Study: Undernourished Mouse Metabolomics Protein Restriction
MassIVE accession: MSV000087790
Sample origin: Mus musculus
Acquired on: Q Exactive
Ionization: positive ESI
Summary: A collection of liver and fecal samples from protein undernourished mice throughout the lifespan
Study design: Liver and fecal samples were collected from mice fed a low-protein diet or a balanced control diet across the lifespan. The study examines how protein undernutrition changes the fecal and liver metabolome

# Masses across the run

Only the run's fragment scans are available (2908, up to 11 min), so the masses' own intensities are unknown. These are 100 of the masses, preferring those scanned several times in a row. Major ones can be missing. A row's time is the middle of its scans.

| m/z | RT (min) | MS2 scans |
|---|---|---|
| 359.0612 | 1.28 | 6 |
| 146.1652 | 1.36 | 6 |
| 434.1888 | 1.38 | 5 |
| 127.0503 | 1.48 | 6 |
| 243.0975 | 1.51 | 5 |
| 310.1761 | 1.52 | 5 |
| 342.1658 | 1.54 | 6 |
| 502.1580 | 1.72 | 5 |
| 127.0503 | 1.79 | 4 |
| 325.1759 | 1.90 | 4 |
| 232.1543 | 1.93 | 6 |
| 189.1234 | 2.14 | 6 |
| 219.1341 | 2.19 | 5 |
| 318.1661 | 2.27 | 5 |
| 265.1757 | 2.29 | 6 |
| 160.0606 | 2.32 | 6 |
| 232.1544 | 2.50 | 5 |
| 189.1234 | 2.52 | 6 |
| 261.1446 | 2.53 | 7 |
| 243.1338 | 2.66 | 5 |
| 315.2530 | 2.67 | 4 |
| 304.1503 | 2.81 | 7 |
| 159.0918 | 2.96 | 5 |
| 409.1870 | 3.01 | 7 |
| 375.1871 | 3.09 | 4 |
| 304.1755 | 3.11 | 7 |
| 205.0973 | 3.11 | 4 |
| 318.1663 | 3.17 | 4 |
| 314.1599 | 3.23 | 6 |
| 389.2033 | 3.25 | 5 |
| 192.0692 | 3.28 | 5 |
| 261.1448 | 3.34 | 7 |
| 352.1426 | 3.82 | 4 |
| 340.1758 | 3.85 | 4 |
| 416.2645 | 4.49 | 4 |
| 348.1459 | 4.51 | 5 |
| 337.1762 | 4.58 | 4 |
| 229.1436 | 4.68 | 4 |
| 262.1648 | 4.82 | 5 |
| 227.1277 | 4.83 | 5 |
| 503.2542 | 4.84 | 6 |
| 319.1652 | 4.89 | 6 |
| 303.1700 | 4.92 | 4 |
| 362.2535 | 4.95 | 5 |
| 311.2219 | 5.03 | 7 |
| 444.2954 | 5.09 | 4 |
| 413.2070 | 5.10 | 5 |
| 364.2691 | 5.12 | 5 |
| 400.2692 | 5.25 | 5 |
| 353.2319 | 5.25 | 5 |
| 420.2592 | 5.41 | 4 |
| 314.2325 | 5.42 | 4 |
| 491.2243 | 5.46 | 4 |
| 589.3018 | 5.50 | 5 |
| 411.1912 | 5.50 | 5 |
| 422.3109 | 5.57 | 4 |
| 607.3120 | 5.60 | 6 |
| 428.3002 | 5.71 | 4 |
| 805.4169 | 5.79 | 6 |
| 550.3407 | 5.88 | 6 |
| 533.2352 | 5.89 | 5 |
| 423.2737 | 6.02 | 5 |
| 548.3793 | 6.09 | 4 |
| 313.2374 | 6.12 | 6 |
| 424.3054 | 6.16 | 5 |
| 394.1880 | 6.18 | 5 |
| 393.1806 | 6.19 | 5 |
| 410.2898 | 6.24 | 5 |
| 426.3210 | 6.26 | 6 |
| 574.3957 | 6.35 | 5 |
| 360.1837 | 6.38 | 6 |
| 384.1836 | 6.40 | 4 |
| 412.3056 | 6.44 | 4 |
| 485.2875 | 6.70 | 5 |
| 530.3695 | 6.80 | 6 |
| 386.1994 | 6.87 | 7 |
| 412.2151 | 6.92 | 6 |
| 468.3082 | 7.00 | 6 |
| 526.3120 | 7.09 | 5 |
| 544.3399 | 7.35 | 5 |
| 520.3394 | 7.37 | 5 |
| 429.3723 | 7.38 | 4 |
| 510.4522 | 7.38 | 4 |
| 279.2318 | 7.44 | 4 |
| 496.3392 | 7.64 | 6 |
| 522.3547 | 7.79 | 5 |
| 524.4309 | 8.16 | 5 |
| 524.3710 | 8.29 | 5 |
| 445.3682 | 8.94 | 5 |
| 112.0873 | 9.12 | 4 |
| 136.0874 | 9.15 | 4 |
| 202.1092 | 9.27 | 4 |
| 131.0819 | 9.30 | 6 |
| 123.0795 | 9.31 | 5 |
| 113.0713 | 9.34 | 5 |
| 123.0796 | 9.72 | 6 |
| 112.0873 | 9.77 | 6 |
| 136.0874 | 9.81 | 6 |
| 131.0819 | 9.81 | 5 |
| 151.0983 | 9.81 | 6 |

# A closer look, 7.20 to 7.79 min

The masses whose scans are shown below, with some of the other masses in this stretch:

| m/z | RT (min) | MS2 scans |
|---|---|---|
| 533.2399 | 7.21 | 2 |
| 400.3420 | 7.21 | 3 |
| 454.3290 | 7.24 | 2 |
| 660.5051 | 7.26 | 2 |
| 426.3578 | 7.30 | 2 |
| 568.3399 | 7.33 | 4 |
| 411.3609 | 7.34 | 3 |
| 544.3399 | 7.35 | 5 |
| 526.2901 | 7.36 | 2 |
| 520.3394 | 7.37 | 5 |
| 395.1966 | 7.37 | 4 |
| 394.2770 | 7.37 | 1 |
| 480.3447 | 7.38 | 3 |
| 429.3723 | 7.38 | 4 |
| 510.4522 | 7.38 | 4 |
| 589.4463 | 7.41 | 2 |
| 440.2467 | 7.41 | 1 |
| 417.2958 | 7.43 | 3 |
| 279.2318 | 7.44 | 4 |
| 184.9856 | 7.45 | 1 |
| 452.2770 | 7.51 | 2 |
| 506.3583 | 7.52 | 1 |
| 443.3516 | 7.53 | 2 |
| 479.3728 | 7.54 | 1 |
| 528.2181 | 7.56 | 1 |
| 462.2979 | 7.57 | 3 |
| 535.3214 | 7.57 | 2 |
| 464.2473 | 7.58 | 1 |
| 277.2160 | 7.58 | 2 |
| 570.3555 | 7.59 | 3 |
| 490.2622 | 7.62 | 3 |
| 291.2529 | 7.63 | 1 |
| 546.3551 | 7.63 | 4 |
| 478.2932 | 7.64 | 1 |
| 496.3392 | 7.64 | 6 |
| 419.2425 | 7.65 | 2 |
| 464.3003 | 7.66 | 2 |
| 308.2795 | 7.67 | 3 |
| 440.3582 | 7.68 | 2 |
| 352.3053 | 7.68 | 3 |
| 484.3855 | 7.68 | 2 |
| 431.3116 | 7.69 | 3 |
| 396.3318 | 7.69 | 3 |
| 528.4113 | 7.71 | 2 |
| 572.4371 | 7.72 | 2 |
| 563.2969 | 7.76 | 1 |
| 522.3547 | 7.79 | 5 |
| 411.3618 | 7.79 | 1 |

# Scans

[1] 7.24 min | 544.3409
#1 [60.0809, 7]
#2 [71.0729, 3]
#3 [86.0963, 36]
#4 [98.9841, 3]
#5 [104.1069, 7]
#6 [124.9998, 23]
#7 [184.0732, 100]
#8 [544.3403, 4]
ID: LPC 20:4, C28H50NO7P, [M+H]+; lysophosphatidylcholine by its class-specific fragments.
Peak assignments: m/z 60.0809 C3H10N+; m/z 86.0963 C5H12N+; m/z 104.1069 C5H14NO+; m/z 124.9998 C2H6O4P+; m/z 184.0732 C5H15NO4P+; m/z 544.3403 C28H51NO7P+ precursor

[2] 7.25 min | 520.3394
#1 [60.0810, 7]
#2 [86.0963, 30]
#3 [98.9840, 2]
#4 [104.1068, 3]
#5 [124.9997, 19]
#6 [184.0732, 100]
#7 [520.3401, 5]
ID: Level 3: LPC 18:2 | C26H50NO7P | [M+H]+. The chain is known only by its carbons and double bonds.
Peak assignments: m/z 60.0810 C3H10N+; m/z 86.0963 C5H12N+; m/z 124.9997 C2H6O4P+; m/z 184.0732 C5H15NO4P+; m/z 520.3401 C26H51NO7P+ precursor

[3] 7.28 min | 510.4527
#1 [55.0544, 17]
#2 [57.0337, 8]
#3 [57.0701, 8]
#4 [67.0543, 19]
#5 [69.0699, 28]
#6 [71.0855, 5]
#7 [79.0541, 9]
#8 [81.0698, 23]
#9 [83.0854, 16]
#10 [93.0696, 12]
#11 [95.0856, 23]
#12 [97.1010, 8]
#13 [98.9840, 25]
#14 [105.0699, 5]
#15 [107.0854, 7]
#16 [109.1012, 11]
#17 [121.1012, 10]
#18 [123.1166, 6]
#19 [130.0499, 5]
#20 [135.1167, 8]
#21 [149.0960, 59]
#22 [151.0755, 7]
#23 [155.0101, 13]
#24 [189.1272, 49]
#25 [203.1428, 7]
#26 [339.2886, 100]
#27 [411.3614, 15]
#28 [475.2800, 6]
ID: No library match. Candidate ion formulas, none certain: C31H60NO4+ 0.83. If C31H60NO4+: fragment formulas: 411.3614 C29H47O+, 339.2886 C21H39O3+, 203.1428 C14H19O+, 189.1272 C13H17O+, 151.0755 C9H11O2+, 149.0960 C10H13O+, 135.1167 C10H15+, 130.0499 C5H8NO3+, 123.1166 C9H15+, 121.1012 C9H13+, 109.1012 C8H13+, 107.0854 C8H11+, 105.0699 C8H9+, 97.1010 C7H13+, 95.0856 C7H11+, 93.0696 C7H9+, 83.0854 C6H11+, 81.0698 C6H9+, 79.0541 C6H7+, 71.0855 C5H11+, 69.0699 C5H9+, 67.0543 C5H7+, 57.0701 C4H9+, 57.0337 C3H5O+, 55.0544 C4H7+.

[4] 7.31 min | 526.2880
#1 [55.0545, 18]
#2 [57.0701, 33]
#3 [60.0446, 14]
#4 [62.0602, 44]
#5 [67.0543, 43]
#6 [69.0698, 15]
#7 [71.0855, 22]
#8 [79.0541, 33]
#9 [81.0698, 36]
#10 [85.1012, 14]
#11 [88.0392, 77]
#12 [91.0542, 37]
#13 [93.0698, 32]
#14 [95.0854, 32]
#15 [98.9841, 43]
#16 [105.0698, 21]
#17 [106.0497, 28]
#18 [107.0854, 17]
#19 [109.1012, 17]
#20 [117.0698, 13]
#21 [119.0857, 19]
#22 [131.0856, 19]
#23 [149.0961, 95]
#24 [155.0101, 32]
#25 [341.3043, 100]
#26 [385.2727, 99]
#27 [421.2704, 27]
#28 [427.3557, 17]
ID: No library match. Formula: undetermined. Small ions: 149.0961 C10H13O+, 131.0856 C10H11+, 119.0857 C9H11+, 117.0698 C9H9+, 109.1012 C8H13+, 107.0854 C8H11+, 106.0497 C3H8NO3+, 105.0698 C8H9+, 95.0854 C7H11+, 93.0698 C7H9+, 91.0542 C7H7+, 88.0392 C3H6NO2+, 85.1012 C6H13+, 81.0698 C6H9+, 79.0541 C6H7+, 71.0855 C5H11+, 69.0698 C5H9+, 67.0543 C5H7+, 62.0602 C2H8NO+, 60.0446 C2H6NO+, 57.0701 C4H9+, 55.0545 C4H7+. Often a marker: 91.0542 (benzyl or tropylium); isomers are possible.

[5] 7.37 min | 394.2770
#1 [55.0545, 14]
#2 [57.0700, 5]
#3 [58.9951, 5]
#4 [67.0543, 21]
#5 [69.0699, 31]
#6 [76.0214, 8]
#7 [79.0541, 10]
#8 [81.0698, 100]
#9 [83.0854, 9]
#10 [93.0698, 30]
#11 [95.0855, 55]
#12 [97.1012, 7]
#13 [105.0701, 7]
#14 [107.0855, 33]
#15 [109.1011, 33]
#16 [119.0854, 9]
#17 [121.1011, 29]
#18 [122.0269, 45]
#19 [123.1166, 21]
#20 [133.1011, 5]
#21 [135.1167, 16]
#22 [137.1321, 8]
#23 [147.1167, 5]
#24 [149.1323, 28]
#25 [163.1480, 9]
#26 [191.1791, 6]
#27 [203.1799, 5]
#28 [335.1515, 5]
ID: Tentatively S-geranylgeranyl-cysteine, CC(C)=CCCC(C)=CCCC(C)=CCCC(C)=CCSCC(N)C(=O)O (C23H39NO2S, [M+H]+).
Candidates for C23H39NO2S [M+H]+, with the chance of each: 0.59 S-geranylgeranyl-cysteine, CC(C)=CCCC(C)=CCCC(C)=CCCC(C)=CCSCC(N)C(=O)O; 0.06 CC(C)=CCCC(C)=CCC(C=C(C)CCC=C(C)C)SCC(N)C(=O)O; 0.05 CC(C)=CCCC(C)=CCCC(C)=CCCC(C)=CCNC(CS)C(=O)O; 0.03 CC(C)=CCCC(C)=CCCC(C)=CCCC(C)=CCOC(=O)C(N)CS; 0.27 something else
Peak assignments: m/z 55.0545 C4H7+; m/z 57.0700 C4H9+; m/z 58.9951 C2H3S+; m/z 67.0543 C5H7+; m/z 69.0699 C5H9+; m/z 76.0214 C2H6NS+; m/z 79.0541 C6H7+; m/z 81.0698 C6H9+; m/z 83.0854 C6H11+; m/z 93.0698 C7H9+; m/z 95.0855 C7H11+; m/z 97.1012 C7H13+; m/z 105.0701 C8H9+; m/z 107.0855 C8H11+; m/z 109.1011 C8H13+; m/z 119.0854 C9H11+; m/z 121.1011 C9H13+; m/z 122.0269 C3H8NO2S+; m/z 123.1166 C9H15+; m/z 133.1011 C10H13+; m/z 135.1167 C10H15+; m/z 137.1321 C10H17+; m/z 147.1167 C11H15+; m/z 149.1323 C11H17+; m/z 163.1480 C12H19+; m/z 191.1791 C14H23+; m/z 203.1799 C15H23+

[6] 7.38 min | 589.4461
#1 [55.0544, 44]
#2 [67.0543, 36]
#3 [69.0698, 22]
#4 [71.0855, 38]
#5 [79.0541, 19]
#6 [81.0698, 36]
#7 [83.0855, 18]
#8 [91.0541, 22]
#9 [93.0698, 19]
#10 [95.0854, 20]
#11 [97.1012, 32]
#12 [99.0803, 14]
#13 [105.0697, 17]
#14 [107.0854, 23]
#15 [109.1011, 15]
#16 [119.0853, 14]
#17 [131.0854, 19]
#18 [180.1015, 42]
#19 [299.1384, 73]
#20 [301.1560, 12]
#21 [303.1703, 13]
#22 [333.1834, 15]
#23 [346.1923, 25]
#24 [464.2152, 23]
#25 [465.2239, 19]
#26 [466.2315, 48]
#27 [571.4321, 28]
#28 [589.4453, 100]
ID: The ion is C36H61O6+. This scan alone may not settle the call.
Peak assignments: m/z 55.0544 C4H7+; m/z 67.0543 C5H7+; m/z 69.0698 C5H9+; m/z 71.0855 C5H11+; m/z 79.0541 C6H7+; m/z 81.0698 C6H9+; m/z 83.0855 C6H11+; m/z 91.0541 C7H7+; m/z 93.0698 C7H9+; m/z 95.0854 C7H11+; m/z 97.1012 C7H13+; m/z 99.0803 C6H11O+; m/z 105.0697 C8H9+; m/z 107.0854 C8H11+; m/z 109.1011 C8H13+; m/z 119.0853 C9H11+; m/z 131.0854 C10H11+; m/z 589.4453 C36H61O6+ precursor

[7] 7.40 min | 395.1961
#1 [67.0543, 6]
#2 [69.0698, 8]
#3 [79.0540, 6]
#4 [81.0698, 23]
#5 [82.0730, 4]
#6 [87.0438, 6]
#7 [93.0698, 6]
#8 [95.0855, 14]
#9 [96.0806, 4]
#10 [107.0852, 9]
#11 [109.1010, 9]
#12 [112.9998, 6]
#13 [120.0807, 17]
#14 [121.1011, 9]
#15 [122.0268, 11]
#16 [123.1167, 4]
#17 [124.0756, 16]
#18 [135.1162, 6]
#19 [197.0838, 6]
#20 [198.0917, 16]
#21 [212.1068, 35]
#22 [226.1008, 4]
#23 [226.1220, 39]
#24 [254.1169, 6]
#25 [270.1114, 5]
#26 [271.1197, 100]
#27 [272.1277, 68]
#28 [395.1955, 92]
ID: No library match. Candidate ion formulas, none certain: C23H27N2O4+ 0.74. Top candidate: [M+H]+ of C23H26N2O4. If C23H27N2O4+: assigned product ions: 272.1277 C16H18NO3+, 270.1114 C16H16NO3+, 254.1169 C16H16NO2+, 226.1220 C15H16NO+, 212.1068 C14H14NO+, 198.0917 C13H12NO+, 135.1162 C10H15+, 124.0756 C7H10NO+, 123.1167 C9H15+, 121.1011 C9H13+, 120.0807 C8H10N+, 109.1010 C8H13+, 107.0852 C8H11+, 96.0806 C6H10N+, 95.0855 C7H11+, 93.0698 C7H9+, 87.0438 C4H7O2+, 81.0698 C6H9+, 79.0540 C6H7+, 69.0698 C5H9+, 67.0543 C5H7+.

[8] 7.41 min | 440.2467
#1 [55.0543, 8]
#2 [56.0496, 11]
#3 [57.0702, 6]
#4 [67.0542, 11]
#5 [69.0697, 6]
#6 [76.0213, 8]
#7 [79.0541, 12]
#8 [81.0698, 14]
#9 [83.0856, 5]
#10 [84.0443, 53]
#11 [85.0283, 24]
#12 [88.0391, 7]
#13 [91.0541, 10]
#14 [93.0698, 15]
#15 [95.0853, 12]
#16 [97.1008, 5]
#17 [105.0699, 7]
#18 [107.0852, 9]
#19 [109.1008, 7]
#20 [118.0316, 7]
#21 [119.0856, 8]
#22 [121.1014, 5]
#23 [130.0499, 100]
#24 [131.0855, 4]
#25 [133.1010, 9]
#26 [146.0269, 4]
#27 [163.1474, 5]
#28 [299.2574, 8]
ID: Tentative composition C23H38NO5S+.
Peak assignments: m/z 55.0543 C4H7+; m/z 56.0496 C3H6N+; m/z 57.0702 C4H9+; m/z 67.0542 C5H7+; m/z 69.0697 C5H9+; m/z 76.0213 C2H6NS+; m/z 79.0541 C6H7+; m/z 81.0698 C6H9+; m/z 83.0856 C6H11+; m/z 84.0443 C4H6NO+; m/z 85.0283 C4H5O2+; m/z 88.0391 C3H6NO2+; m/z 91.0541 C7H7+; m/z 93.0698 C7H9+; m/z 95.0853 C7H11+; m/z 97.1008 C7H13+; m/z 105.0699 C8H9+; m/z 107.0852 C8H11+; m/z 109.1008 C8H13+; m/z 118.0316 C4H8NOS+; m/z 119.0856 C9H11+; m/z 121.1014 C9H13+; m/z 130.0499 C5H8NO3+; m/z 131.0855 C10H11+; m/z 133.1010 C10H13+; m/z 146.0269 C5H8NO2S+; m/z 163.1474 C12H19+; m/z 299.2574 C18H35O3+

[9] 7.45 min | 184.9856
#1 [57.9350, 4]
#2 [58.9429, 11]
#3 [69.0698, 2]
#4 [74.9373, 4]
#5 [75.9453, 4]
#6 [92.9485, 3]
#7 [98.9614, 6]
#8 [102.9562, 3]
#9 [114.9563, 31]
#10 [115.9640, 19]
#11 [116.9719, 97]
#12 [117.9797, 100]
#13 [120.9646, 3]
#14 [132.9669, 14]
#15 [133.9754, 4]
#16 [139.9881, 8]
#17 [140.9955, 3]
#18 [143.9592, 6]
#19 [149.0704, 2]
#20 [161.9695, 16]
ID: Likely inorganic or metal-containing ion.

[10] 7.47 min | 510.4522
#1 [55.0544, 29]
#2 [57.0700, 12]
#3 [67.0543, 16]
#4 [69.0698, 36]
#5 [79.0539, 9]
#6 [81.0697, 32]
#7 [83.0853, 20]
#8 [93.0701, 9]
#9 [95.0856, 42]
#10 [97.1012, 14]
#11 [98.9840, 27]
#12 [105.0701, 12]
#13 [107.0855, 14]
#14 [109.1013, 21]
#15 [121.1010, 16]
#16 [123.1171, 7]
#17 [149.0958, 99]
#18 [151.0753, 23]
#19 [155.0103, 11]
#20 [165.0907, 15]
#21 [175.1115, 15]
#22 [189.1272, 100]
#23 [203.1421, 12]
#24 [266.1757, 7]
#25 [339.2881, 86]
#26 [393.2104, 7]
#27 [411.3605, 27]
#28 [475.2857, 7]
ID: The ion is best explained as C31H60NO4+.
Peak assignments: m/z 55.0544 C4H7+; m/z 57.0700 C4H9+; m/z 67.0543 C5H7+; m/z 69.0698 C5H9+; m/z 79.0539 C6H7+; m/z 81.0697 C6H9+; m/z 83.0853 C6H11+; m/z 93.0701 C7H9+; m/z 95.0856 C7H11+; m/z 97.1012 C7H13+; m/z 105.0701 C8H9+; m/z 107.0855 C8H11+; m/z 109.1013 C8H13+; m/z 121.1010 C9H13+; m/z 123.1171 C9H15+; m/z 149.0958 C10H13O+; m/z 151.0753 C9H11O2+; m/z 165.0907 C10H13O2+; m/z 175.1115 C12H15O+; m/z 189.1272 C13H17O+; m/z 203.1421 C14H19O+; m/z 266.1757 C15H24NO3+; m/z 339.2881 C21H39O3+; m/z 411.3605 C29H47O+

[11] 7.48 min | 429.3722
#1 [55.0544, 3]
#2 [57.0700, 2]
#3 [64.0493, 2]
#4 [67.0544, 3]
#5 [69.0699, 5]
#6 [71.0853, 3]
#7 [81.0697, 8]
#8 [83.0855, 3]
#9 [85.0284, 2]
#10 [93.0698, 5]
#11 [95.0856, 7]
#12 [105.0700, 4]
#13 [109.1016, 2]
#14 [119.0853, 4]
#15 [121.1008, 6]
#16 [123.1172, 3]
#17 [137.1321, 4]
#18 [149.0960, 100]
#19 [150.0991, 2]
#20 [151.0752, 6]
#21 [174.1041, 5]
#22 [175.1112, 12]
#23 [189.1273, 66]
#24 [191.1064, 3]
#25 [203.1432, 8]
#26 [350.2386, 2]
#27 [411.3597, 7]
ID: The ion is C29H49O2+. Class: Prenol lipids.
Peak assignments: m/z 69.0699 C5H9+; m/z 81.0697 C6H9+; m/z 93.0698 C7H9+; m/z 95.0856 C7H11+; m/z 119.0853 C9H11+; m/z 121.1008 C9H13+; m/z 149.0960 C10H13O+; m/z 151.0752 C9H11O2+; m/z 175.1112 C12H15O+; m/z 189.1273 C13H17O+; m/z 203.1432 C14H19O+

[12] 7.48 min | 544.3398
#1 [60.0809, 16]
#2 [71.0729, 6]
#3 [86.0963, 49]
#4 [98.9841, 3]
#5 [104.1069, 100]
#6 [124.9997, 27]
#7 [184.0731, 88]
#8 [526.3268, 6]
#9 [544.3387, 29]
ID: Level 3: LPC 20:4 | C28H50NO7P | [M+H]+.
Peak assignments: m/z 60.0809 C3H10N+; m/z 86.0963 C5H12N+; m/z 104.1069 C5H14NO+; m/z 124.9997 C2H6O4P+; m/z 184.0731 C5H15NO4P+; m/z 526.3268 C28H49NO6P+; m/z 544.3387 C28H51NO7P+ precursor

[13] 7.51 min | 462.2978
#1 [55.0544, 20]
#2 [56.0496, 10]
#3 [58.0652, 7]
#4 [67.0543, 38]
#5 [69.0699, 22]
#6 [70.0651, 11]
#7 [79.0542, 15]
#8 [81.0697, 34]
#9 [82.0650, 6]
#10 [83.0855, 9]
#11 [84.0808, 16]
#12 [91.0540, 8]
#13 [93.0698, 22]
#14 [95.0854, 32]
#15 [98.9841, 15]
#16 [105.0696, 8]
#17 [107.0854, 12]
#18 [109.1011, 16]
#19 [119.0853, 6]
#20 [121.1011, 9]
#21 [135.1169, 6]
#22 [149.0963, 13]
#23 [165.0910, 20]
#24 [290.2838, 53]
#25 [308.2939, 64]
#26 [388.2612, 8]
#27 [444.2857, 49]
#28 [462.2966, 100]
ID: Probably LPE O-18:3, C23H44NO6P, as [M+H]+.
Peak assignments: m/z 55.0544 C4H7+; m/z 56.0496 C3H6N+; m/z 58.0652 C3H8N+; m/z 67.0543 C5H7+; m/z 69.0699 C5H9+; m/z 70.0651 C4H8N+; m/z 79.0542 C6H7+; m/z 81.0697 C6H9+; m/z 82.0650 C5H8N+; m/z 83.0855 C6H11+; m/z 84.0808 C5H10N+; m/z 91.0540 C7H7+; m/z 93.0698 C7H9+; m/z 95.0854 C7H11+; m/z 98.9841 H4O4P+; m/z 105.0696 C8H9+; m/z 107.0854 C8H11+; m/z 109.1011 C8H13+; m/z 119.0853 C9H11+; m/z 121.1011 C9H13+; m/z 135.1169 C10H15+; m/z 149.0963 C10H13O+; m/z 165.0910 C10H13O2+; m/z 290.2838 C20H36N+; m/z 308.2939 C20H38NO+; m/z 388.2612 C20H39NO4P+; m/z 444.2857 C23H43NO5P+; m/z 462.2966 C23H45NO6P+ precursor

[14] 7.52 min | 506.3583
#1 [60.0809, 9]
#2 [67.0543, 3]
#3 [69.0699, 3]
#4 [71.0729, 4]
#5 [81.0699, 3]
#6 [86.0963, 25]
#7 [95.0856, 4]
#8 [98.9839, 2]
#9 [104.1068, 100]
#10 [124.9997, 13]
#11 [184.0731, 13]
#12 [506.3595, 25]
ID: Probably LPC O-18:2, C26H52NO6P, as [M+H]+.
Peak assignments: m/z 60.0809 C3H10N+; m/z 86.0963 C5H12N+; m/z 104.1068 C5H14NO+; m/z 124.9997 C2H6O4P+; m/z 184.0731 C5H15NO4P+; m/z 506.3595 C26H53NO6P+ precursor

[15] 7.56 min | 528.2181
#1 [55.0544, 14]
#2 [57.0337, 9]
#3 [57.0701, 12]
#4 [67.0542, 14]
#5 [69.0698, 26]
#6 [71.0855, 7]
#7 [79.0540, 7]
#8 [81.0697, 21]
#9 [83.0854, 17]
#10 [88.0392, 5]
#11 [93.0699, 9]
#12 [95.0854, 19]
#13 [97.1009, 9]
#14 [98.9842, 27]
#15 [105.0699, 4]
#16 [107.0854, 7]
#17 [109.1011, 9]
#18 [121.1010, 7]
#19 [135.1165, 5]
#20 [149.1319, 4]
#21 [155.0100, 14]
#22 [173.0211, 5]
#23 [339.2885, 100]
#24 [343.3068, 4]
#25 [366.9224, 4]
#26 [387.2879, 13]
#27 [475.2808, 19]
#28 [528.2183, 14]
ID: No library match. Candidate ion formulas, none certain: C25H39NO7PS+ 0.48. Small ions: 135.1165 C10H15+, 121.1010 C9H13+, 109.1011 C8H13+, 107.0854 C8H11+, 97.1009 C7H13+, 95.0854 C7H11+, 93.0699 C7H9+, 88.0392 C3H6NO2+, 83.0854 C6H11+, 81.0697 C6H9+, 79.0540 C6H7+, 71.0855 C5H11+, 69.0698 C5H9+, 67.0542 C5H7+, 57.0701 C4H9+, 57.0337 C3H5O+, 55.0544 C4H7+.

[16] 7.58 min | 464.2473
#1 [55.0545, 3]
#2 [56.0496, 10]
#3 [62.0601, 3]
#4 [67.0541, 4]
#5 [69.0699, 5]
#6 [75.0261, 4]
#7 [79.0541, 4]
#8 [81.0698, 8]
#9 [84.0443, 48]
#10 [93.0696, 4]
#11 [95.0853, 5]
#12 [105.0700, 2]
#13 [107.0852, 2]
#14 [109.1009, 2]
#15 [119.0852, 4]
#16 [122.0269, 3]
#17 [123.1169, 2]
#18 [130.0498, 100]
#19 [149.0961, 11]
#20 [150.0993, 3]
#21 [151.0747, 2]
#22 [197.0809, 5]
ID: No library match. Candidate ion formulas, none certain: C25H38NO5S+ 0.75. If C25H38NO5S+: fragment formulas: 197.0809 C10H13O4+, 149.0961 C10H13O+, 130.0498 C5H8NO3+, 95.0853 C7H11+, 93.0696 C7H9+, 84.0443 C4H6NO+, 81.0698 C6H9+, 79.0541 C6H7+, 75.0261 C3H7S+, 69.0699 C5H9+, 56.0496 C3H6N+.

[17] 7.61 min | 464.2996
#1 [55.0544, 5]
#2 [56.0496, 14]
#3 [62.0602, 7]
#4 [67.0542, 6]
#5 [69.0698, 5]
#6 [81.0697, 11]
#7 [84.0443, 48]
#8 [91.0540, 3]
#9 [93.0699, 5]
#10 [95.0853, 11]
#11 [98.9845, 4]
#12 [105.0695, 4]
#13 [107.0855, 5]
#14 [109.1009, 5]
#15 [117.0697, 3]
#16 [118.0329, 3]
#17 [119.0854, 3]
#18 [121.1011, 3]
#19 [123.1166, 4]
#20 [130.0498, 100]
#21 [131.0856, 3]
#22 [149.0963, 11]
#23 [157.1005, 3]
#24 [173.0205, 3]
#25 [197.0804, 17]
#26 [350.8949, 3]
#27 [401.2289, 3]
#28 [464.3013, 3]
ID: The ion is C26H42NO6+.
Peak assignments: m/z 55.0544 C4H7+; m/z 56.0496 C3H6N+; m/z 62.0602 C2H8NO+; m/z 67.0542 C5H7+; m/z 69.0698 C5H9+; m/z 81.0697 C6H9+; m/z 84.0443 C4H6NO+; m/z 93.0699 C7H9+; m/z 95.0853 C7H11+; m/z 105.0695 C8H9+; m/z 107.0855 C8H11+; m/z 109.1009 C8H13+; m/z 130.0498 C5H8NO3+; m/z 149.0963 C10H13O+; m/z 197.0804 C10H13O4+; m/z 464.3013 C26H42NO6+ precursor

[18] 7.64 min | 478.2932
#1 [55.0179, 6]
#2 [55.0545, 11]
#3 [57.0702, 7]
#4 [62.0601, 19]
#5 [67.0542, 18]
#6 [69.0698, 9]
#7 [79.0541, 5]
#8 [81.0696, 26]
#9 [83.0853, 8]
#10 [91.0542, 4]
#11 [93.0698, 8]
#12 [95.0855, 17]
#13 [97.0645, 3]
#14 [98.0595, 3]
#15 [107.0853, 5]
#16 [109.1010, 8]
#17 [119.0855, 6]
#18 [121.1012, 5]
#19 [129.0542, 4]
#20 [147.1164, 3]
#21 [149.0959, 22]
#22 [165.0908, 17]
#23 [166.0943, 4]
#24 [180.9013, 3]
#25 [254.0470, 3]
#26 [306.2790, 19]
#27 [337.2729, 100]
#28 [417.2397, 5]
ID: lysophosphatidylethanolamine; LPE 18:2; C23H44NO7P; [M+H]+.
Peak assignments: m/z 55.0179 C3H3O+; m/z 55.0545 C4H7+; m/z 57.0702 C4H9+; m/z 62.0601 C2H8NO+; m/z 67.0542 C5H7+; m/z 69.0698 C5H9+; m/z 79.0541 C6H7+; m/z 81.0696 C6H9+; m/z 83.0853 C6H11+; m/z 91.0542 C7H7+; m/z 93.0698 C7H9+; m/z 95.0855 C7H11+; m/z 107.0853 C8H11+; m/z 109.1010 C8H13+; m/z 119.0855 C9H11+; m/z 121.1012 C9H13+; m/z 129.0542 C6H9O3+; m/z 149.0959 C10H13O+; m/z 165.0908 C10H13O2+; m/z 306.2790 C20H36NO+; m/z 337.2729 C21H37O3+; m/z 417.2397 C21H38O6P+

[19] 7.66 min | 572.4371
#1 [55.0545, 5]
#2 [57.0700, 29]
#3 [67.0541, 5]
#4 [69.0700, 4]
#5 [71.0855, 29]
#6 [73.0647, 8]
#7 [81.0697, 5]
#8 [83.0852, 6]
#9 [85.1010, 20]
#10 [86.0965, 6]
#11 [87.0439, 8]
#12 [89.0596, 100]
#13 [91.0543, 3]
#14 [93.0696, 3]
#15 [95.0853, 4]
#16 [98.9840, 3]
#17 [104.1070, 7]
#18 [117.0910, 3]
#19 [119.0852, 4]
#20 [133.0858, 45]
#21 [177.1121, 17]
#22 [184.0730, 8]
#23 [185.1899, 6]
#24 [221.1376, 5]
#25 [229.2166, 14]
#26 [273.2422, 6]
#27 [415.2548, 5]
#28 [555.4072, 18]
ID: The ion is C28H62NO10+. Class: Organooxygen compounds.
Peak assignments: m/z 55.0545 C4H7+; m/z 57.0700 C4H9+; m/z 67.0541 C5H7+; m/z 71.0855 C5H11+; m/z 73.0647 C4H9O+; m/z 81.0697 C6H9+; m/z 83.0852 C6H11+; m/z 85.1010 C6H13+; m/z 87.0439 C4H7O2+; m/z 89.0596 C4H9O2+; m/z 95.0853 C7H11+; m/z 133.0858 C6H13O3+; m/z 177.1121 C8H17O4+; m/z 185.1899 C12H25O+; m/z 221.1376 C10H21O5+; m/z 229.2166 C14H29O2+; m/z 273.2422 C16H33O3+; m/z 415.2548 C18H39O10+

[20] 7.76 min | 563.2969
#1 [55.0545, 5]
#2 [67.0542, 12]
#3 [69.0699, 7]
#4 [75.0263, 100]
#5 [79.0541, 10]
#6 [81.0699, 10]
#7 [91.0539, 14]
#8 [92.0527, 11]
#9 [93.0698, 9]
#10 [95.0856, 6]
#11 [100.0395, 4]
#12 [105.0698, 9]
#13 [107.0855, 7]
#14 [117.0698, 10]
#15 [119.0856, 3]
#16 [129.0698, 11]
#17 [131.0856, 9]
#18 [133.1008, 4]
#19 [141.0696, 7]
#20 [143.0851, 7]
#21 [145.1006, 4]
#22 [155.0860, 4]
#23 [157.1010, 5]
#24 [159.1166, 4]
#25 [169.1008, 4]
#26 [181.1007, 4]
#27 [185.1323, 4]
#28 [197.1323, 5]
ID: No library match. Formula: undetermined. Small ions: 143.0851 C11H11+, 141.0696 C11H9+, 131.0856 C10H11+, 129.0698 C10H9+, 117.0698 C9H9+, 107.0855 C8H11+, 105.0698 C8H9+, 95.0856 C7H11+, 93.0698 C7H9+, 91.0539 C7H7+, 81.0699 C6H9+, 79.0541 C6H7+, 69.0699 C5H9+, 67.0542 C5H7+.

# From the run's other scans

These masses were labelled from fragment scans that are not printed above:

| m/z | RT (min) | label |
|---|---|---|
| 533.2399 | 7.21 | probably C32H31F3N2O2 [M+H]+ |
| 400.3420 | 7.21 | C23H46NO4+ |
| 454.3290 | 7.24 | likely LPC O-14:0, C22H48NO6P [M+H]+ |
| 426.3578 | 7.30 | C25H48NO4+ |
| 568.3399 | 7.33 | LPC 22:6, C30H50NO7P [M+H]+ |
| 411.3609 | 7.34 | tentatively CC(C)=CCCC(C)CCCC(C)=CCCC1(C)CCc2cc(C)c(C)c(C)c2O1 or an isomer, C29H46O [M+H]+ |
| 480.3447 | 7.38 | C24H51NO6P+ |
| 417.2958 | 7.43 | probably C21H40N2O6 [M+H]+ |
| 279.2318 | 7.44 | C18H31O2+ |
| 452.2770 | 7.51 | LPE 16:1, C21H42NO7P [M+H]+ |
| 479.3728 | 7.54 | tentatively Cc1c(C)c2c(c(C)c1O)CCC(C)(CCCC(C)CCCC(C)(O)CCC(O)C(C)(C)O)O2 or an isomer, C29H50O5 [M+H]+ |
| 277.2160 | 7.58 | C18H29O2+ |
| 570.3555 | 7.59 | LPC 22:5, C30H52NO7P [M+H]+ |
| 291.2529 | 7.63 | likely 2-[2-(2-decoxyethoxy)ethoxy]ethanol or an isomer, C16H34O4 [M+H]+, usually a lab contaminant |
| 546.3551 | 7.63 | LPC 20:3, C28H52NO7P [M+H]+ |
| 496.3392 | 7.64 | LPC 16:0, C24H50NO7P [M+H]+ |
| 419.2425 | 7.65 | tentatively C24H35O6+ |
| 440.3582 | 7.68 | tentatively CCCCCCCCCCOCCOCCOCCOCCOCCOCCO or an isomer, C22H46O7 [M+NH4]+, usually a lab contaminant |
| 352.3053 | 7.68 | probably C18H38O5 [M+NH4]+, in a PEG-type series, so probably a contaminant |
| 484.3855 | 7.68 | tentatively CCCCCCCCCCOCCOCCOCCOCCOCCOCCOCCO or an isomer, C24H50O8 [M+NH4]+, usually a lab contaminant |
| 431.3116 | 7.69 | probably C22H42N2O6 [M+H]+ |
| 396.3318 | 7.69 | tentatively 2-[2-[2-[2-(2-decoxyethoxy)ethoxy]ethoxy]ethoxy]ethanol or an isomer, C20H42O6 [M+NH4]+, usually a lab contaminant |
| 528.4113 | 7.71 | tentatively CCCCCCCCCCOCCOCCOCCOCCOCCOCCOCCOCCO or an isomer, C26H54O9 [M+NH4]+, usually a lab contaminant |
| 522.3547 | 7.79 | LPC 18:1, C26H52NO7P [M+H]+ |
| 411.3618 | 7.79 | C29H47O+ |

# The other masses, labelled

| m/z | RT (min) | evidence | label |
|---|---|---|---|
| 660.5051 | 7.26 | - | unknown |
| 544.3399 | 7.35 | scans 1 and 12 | LPC 20:4, C28H50NO7P [M+H]+ |
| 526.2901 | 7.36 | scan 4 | unknown |
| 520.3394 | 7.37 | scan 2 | LPC 18:2, C26H50NO7P [M+H]+ |
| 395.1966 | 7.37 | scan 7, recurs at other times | unknown (perhaps background, or a peak's tail) |
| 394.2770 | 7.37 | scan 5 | tentatively S-geranylgeranyl-cysteine, C23H39NO2S [M+H]+ |
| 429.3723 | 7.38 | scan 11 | C29H49O2+ |
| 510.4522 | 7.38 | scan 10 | C31H60NO4+ |
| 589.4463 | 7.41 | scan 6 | probably C36H61O6+ |
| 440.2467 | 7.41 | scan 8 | tentatively C23H38NO5S+ |
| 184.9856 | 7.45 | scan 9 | probably an inorganic or metal-containing ion |
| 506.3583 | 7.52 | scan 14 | likely LPC O-18:2, C26H52NO6P [M+H]+ |
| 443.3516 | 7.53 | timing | probably [M+H-2H2O]+ of the molecule that gives 479.3728 (C29H50O5) |
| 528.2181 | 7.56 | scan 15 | unknown |
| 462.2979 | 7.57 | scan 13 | likely LPE O-18:3, C23H44NO6P [M+H]+ |
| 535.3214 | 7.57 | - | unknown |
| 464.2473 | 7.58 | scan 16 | unknown |
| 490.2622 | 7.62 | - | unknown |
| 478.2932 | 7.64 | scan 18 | LPE 18:2, C23H44NO7P [M+H]+ |
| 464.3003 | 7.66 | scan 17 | C26H42NO6+ |
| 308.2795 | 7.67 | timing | probably [M+NH4]+ of the molecule that gives 291.2529 (likely 2-[2-(2-decoxyethoxy)ethoxy]ethanol or an isomer), usually a lab contaminant |
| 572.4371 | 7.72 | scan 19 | C28H62NO10+, in a PEG-type series, so probably a contaminant |
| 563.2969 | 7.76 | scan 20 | unknown |

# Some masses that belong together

- At 7.54 min, 2 masses probably come from one molecule, tentatively Cc1c(C)c2c(c(C)c1O)CCC(C)(CCCC(C)CCCC(C)(O)CCC(O)C(C)(C)O)O2 or an isomer (C29H50O5): 479.3728 [M+H]+ and 443.3516 [M+H-2H2O]+.
- At 7.63 min, 2 masses probably come from one molecule, likely 2-[2-(2-decoxyethoxy)ethoxy]ethanol or an isomer (C16H34O4), usually a lab contaminant: 291.2529 [M+H]+ and 308.2795 [M+NH4]+.